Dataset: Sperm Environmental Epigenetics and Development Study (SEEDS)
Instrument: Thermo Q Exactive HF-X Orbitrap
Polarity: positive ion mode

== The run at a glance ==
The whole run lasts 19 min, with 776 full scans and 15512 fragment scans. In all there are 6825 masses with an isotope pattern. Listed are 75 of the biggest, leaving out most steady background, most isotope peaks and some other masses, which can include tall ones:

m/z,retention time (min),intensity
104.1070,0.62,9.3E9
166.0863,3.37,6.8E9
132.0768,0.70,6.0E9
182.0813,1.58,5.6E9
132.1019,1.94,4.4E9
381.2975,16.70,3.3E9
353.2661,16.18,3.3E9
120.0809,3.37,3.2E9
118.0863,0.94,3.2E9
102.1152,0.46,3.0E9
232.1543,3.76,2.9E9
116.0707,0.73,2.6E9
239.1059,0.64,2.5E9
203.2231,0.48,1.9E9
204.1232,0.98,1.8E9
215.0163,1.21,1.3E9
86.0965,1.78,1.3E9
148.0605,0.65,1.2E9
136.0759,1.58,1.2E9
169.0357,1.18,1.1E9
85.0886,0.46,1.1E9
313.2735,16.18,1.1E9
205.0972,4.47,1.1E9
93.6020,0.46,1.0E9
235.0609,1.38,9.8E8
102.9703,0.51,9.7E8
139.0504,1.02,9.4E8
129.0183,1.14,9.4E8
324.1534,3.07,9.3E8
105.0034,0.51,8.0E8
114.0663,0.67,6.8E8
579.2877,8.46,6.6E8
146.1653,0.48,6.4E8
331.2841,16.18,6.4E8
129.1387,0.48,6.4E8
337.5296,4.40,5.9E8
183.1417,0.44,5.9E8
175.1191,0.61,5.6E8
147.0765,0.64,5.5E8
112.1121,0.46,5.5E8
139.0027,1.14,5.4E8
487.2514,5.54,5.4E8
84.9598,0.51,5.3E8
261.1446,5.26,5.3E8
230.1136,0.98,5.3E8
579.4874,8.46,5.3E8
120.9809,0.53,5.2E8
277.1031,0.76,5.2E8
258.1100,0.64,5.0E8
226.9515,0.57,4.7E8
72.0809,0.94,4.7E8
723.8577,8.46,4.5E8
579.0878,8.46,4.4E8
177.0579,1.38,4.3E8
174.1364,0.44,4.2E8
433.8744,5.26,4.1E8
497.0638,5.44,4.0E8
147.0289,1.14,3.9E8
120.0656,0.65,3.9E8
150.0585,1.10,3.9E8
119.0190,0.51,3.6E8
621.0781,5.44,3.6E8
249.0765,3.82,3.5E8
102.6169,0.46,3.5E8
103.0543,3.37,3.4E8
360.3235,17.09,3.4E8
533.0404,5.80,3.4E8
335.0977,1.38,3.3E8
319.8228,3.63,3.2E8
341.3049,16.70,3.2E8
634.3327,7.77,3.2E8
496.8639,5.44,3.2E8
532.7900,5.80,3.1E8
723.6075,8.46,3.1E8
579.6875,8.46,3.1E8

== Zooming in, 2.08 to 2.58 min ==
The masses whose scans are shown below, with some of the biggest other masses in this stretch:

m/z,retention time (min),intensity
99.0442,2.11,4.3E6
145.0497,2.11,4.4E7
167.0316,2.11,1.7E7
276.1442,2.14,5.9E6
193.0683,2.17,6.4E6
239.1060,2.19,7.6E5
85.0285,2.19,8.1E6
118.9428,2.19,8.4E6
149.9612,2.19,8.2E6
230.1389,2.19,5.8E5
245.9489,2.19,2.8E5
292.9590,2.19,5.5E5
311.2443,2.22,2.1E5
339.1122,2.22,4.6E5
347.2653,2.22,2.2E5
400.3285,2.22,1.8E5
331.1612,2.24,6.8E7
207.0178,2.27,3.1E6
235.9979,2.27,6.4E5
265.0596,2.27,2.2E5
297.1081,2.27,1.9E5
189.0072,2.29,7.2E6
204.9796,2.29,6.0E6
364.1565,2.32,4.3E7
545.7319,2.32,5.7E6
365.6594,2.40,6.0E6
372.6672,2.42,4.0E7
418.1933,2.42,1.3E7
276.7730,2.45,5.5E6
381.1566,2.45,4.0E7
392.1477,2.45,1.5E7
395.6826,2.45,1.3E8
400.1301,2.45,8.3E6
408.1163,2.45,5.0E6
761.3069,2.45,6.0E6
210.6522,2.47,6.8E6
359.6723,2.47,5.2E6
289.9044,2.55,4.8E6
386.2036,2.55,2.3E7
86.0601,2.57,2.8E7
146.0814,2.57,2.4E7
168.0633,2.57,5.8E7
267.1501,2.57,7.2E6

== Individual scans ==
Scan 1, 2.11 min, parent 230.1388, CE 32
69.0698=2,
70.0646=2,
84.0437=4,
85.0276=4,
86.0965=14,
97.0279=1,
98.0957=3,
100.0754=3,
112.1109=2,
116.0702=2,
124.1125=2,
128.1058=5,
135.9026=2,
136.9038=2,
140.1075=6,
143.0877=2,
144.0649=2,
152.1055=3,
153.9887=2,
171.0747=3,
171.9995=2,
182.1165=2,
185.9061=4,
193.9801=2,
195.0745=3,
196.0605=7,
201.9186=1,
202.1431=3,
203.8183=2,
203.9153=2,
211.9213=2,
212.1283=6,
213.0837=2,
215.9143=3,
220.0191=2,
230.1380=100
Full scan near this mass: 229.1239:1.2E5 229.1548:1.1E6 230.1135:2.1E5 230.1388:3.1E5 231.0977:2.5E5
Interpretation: Composition C11H20NO4+; not identified further. A better scan would help confirm this. The spectrum may be mixed.
Annotated peaks:
- 230.1380 C11H20NO4+ (precursor)
- 212.1283 C11H18NO3+ loss of H2O
- 202.1431 C10H20NO3+ loss of CO
- 144.0649 C6H10NO3+ loss of C5H10O
- 140.1075 C8H14NO+ loss of C3H6O3
- 124.1125 C8H14N+ loss of C3H6O4
- 116.0702 C5H10NO2+ loss of C6H10O2
- 100.0754 C5H10NO+ loss of C6H10O3
- 98.0957 C6H12N+ loss of C5H8O4
- 97.0279 C5H5O2+ loss of C6H15NO2
- 86.0965 C5H12N+ loss of C6H8O4
- 85.0276 C4H5O2+ loss of C7H15NO2
- 84.0437 C4H6NO+ loss of C7H14O3
- 70.0646 C4H8N+ loss of C7H12O4
- 69.0698 C5H9+ loss of C6H11NO4

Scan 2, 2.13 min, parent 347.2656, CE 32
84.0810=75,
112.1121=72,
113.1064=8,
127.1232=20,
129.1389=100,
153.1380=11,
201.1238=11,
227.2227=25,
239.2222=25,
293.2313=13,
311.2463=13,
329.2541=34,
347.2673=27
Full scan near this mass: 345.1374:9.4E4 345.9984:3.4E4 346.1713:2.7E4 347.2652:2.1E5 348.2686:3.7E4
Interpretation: Composition C16H35N4O4+; not identified further.
Annotated peaks:
- 347.2673 C16H35N4O4+ (precursor)
- 329.2541 C16H33N4O3+ loss of H2O
- 227.2227 C12H27N4+ loss of C4H8O4
- 201.1238 C9H17N2O3+ loss of C7H18N2O
- 153.1380 C9H17N2+ loss of C7H18N2O4
- 129.1389 C7H17N2+
- 127.1232 C7H15N2+
- 112.1121 C7H14N+
- 84.0810 C5H10N+
Chance of each structure for C16H34N4O4 [M+H]+:
- OCC(O)C(O)C(O)C1=NCCCNCCCCNCCCNC1 (in silico): 15%
- not listed: 85%

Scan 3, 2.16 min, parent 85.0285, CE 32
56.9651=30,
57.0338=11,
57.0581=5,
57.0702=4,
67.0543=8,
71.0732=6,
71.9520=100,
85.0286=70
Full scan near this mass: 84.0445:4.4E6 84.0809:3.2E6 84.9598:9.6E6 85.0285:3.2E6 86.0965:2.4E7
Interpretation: Composition C4H5O2+; not identified further. This ion alone may not settle the call. The spectrum may be mixed.

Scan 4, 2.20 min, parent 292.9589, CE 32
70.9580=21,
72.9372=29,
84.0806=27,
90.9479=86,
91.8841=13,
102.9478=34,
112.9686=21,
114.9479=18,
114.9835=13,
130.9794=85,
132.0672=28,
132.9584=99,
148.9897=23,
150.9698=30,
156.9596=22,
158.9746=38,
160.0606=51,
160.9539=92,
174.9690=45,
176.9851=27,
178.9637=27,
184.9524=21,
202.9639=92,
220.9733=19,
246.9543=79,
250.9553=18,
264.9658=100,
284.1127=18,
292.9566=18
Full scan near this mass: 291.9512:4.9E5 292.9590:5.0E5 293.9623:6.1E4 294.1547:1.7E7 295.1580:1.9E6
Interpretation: Likely inorganic or metal-containing ion.

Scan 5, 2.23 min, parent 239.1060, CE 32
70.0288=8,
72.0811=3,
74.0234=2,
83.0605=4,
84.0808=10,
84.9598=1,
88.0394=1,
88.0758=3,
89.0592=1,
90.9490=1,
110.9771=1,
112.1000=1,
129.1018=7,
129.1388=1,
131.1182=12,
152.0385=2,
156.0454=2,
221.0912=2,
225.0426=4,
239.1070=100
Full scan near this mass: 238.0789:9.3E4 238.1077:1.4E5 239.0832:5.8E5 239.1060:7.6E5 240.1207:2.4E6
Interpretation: Tentatively 4-(2-Hydroxyethyl)-1-piperazineethanesulfonic acid, O=S(=O)(O)CCN1CCN(CCO)CC1 (C8H18N2O4S, [M+H]+).
Annotated peaks:
- 239.1070 C8H19N2O4S+ (precursor)
- 152.0385 C4H10NO3S+ loss of C4H9NO
- 131.1182 C6H15N2O+ loss of C2H4O3S
- 129.1388 C7H17N2+ loss of CH2O4S
- 129.1018 C6H13N2O+ loss of C2H6O3S
- 89.0592 C4H9O2+ loss of C4H10N2O2S
- 88.0758 C4H10NO+ loss of C4H9NO3S
- 88.0394 C3H6NO2+ loss of C5H13NO2S
- 84.0808 C5H10N+ loss of C3H9NO4S
- 83.0605 C4H7N2+
- 74.0234 C2H4NO2+ loss of C6H15NO2S
- 72.0811 C4H10N+ loss of C4H9NO4S
- 70.0288 C3H4NO+
Chance of each structure for C8H18N2O4S [M+H]+:
- 4-(2-Hydroxyethyl)-1-piperazineethanesulfonic acid, O=S(=O)(O)CCN1CCN(CCO)CC1: 53%
- not listed: 47%

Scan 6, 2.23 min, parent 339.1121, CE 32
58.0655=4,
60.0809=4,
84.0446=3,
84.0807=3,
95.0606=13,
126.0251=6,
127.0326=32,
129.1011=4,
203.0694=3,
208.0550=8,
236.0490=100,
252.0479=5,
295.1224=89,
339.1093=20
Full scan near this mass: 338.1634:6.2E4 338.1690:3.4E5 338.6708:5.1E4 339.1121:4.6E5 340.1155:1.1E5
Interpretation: Ion formula probably C14H19N4O4S+.
Annotated peaks:
- 339.1093 C14H19N4O4S+ (precursor)
- 295.1224 C13H19N4O2S+ loss of CO2
- 236.0490 C10H10N3O2S+ loss of C4H9NO2
- 208.0550 C9H10N3OS+ loss of C5H9NO3
- 127.0326 C5H7N2S+
- 95.0606 C5H7N2+

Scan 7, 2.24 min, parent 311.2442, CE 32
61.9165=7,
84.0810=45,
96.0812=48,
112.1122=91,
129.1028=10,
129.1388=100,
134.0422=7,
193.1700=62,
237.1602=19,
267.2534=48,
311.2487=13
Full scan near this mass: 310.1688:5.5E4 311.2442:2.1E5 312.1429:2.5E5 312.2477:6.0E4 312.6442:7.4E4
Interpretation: Neutral losses: CO2 to 267.2534. Formula candidates: C16H31N4O2+, score 0.86. The first would be C16H30N4O2 as [M+H]+. Assuming C16H31N4O2+: fragment formulas: 237.1602 C13H21N2O2+, 193.1700 C12H21N2+, 129.1388 C7H17N2+, 129.1028 C6H13N2O+, 112.1122 C7H14N+, 96.0812 C6H10N+, 84.0810 C5H10N+. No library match.

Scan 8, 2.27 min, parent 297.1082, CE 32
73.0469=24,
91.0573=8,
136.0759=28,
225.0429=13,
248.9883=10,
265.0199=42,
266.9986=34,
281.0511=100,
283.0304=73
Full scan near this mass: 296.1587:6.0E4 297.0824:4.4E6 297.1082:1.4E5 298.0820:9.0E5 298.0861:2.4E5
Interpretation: Likely siloxane background ion. The spectrum may be mixed.

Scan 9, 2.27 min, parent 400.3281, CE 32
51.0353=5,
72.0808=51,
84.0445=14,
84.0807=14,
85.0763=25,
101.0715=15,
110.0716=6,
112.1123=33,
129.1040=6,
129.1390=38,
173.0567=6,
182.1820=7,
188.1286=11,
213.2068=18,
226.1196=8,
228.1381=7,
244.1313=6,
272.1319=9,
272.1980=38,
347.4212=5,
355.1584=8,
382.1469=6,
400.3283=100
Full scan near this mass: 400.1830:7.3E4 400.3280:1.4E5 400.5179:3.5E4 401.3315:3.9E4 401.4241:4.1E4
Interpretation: Low-mass fragments fit 129.1390 C7H17N2+, 112.1123 C7H14N+, 110.0716 C5H8N3+, 101.0715 C4H9N2O+, 85.0763 C4H9N2+, 84.0807 C5H10N+, 84.0445 C4H6NO+, 72.0808 C4H10N+. Commonly read as 84.0807 (lysine or pipecolate immonium), 84.0445 (glutamate or glutamine fragment), though other structures fit. Formula candidates: C20H42N5O3+, score 0.14. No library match.

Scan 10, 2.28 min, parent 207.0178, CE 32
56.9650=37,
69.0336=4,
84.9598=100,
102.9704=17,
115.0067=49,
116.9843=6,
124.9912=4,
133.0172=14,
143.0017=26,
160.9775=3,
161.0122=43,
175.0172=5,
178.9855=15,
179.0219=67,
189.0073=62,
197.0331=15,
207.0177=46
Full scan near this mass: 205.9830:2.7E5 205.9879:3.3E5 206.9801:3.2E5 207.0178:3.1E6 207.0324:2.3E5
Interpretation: Reads as calcium adduct ion (CaC5H11O6+).

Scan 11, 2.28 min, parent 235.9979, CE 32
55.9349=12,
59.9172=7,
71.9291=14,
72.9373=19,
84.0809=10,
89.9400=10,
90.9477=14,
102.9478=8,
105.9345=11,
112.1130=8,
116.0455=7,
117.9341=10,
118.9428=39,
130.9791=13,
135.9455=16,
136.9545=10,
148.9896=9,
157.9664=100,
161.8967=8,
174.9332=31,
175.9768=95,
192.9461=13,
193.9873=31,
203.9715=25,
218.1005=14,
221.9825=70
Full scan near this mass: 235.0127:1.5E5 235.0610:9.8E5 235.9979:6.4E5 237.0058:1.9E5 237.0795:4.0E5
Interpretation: Likely inorganic or metal-containing ion.

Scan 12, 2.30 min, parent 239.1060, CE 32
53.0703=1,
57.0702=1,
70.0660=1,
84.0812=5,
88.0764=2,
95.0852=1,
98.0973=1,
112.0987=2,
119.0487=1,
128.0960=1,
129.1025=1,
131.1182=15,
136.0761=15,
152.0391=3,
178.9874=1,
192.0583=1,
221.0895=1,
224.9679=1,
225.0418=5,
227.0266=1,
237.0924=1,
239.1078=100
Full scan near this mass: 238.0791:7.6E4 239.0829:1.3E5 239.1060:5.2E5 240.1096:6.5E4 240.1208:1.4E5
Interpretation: Low-mass fragments fit 131.1182 C6H15N2O+, 129.1025 C6H13N2O+, 84.0812 C5H10N+, 57.0702 C4H9+. Commonly read as 84.0812 (lysine or pipecolate immonium), though other structures fit. Formula: undetermined. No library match.

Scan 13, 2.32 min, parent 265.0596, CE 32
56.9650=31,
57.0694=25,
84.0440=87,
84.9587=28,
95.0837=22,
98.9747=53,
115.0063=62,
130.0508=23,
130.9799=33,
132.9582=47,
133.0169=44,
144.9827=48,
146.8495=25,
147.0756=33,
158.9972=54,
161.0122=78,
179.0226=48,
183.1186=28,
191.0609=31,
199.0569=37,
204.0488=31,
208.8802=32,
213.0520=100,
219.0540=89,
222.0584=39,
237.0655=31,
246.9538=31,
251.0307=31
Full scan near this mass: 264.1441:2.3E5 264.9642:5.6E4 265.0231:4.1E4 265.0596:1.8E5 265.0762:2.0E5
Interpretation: Neutral losses: CO to 237.0655, CH2O2 to 219.0540, C5H8O4 to 133.0169. Low-mass fragments fit 84.0440 C4H6NO+, 57.0694 C4H9+. Commonly read as 84.0440 (glutamate or glutamine fragment), though other structures fit. Formula: undetermined. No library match. The spectrum may be mixed.

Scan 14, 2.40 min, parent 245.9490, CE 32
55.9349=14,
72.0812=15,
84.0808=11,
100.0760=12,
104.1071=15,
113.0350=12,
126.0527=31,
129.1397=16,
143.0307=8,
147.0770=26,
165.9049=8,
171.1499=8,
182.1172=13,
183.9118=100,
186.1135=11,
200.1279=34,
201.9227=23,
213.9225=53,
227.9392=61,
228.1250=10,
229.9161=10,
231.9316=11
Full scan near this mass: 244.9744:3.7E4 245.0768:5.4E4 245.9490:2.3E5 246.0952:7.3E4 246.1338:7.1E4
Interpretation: Likely inorganic or metal-containing ion.

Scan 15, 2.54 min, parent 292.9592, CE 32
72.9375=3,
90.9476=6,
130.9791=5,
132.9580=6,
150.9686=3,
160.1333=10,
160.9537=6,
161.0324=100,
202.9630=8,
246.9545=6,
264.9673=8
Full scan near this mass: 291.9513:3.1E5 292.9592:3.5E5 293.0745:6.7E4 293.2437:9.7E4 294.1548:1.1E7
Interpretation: Likely inorganic or metal-containing ion.

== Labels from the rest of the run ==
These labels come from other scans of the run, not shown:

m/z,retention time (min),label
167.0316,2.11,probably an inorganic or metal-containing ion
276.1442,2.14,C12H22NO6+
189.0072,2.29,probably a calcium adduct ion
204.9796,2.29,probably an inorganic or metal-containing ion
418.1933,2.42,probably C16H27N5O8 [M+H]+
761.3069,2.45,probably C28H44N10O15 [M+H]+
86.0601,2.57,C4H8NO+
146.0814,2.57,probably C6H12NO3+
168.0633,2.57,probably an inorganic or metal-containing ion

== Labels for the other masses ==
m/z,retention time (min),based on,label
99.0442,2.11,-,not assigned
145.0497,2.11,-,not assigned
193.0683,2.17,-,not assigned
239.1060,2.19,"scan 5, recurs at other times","tentatively 4-(2-Hydroxyethyl)-1-piperazineethanesulfonic acid, C8H18N2O4S [M+H]+, usually a lab contaminant (perhaps background, or a peak's tail)"
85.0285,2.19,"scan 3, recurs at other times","probably C4H5O2+ (the spectrum may be mixed) (perhaps background, or a peak's tail)"
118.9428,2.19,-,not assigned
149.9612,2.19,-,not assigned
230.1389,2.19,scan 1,probably C11H20NO4+ (the spectrum may be mixed)
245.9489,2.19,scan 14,probably an inorganic or metal-containing ion
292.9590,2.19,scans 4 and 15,probably an inorganic or metal-containing ion
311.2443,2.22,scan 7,not assigned
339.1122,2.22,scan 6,tentatively C14H19N4O4S+
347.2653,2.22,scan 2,C16H35N4O4+
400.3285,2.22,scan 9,not assigned
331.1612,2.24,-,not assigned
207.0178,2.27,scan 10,probably a calcium adduct ion
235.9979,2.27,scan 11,probably an inorganic or metal-containing ion
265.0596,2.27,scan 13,not assigned
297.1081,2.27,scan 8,probably a siloxane background ion
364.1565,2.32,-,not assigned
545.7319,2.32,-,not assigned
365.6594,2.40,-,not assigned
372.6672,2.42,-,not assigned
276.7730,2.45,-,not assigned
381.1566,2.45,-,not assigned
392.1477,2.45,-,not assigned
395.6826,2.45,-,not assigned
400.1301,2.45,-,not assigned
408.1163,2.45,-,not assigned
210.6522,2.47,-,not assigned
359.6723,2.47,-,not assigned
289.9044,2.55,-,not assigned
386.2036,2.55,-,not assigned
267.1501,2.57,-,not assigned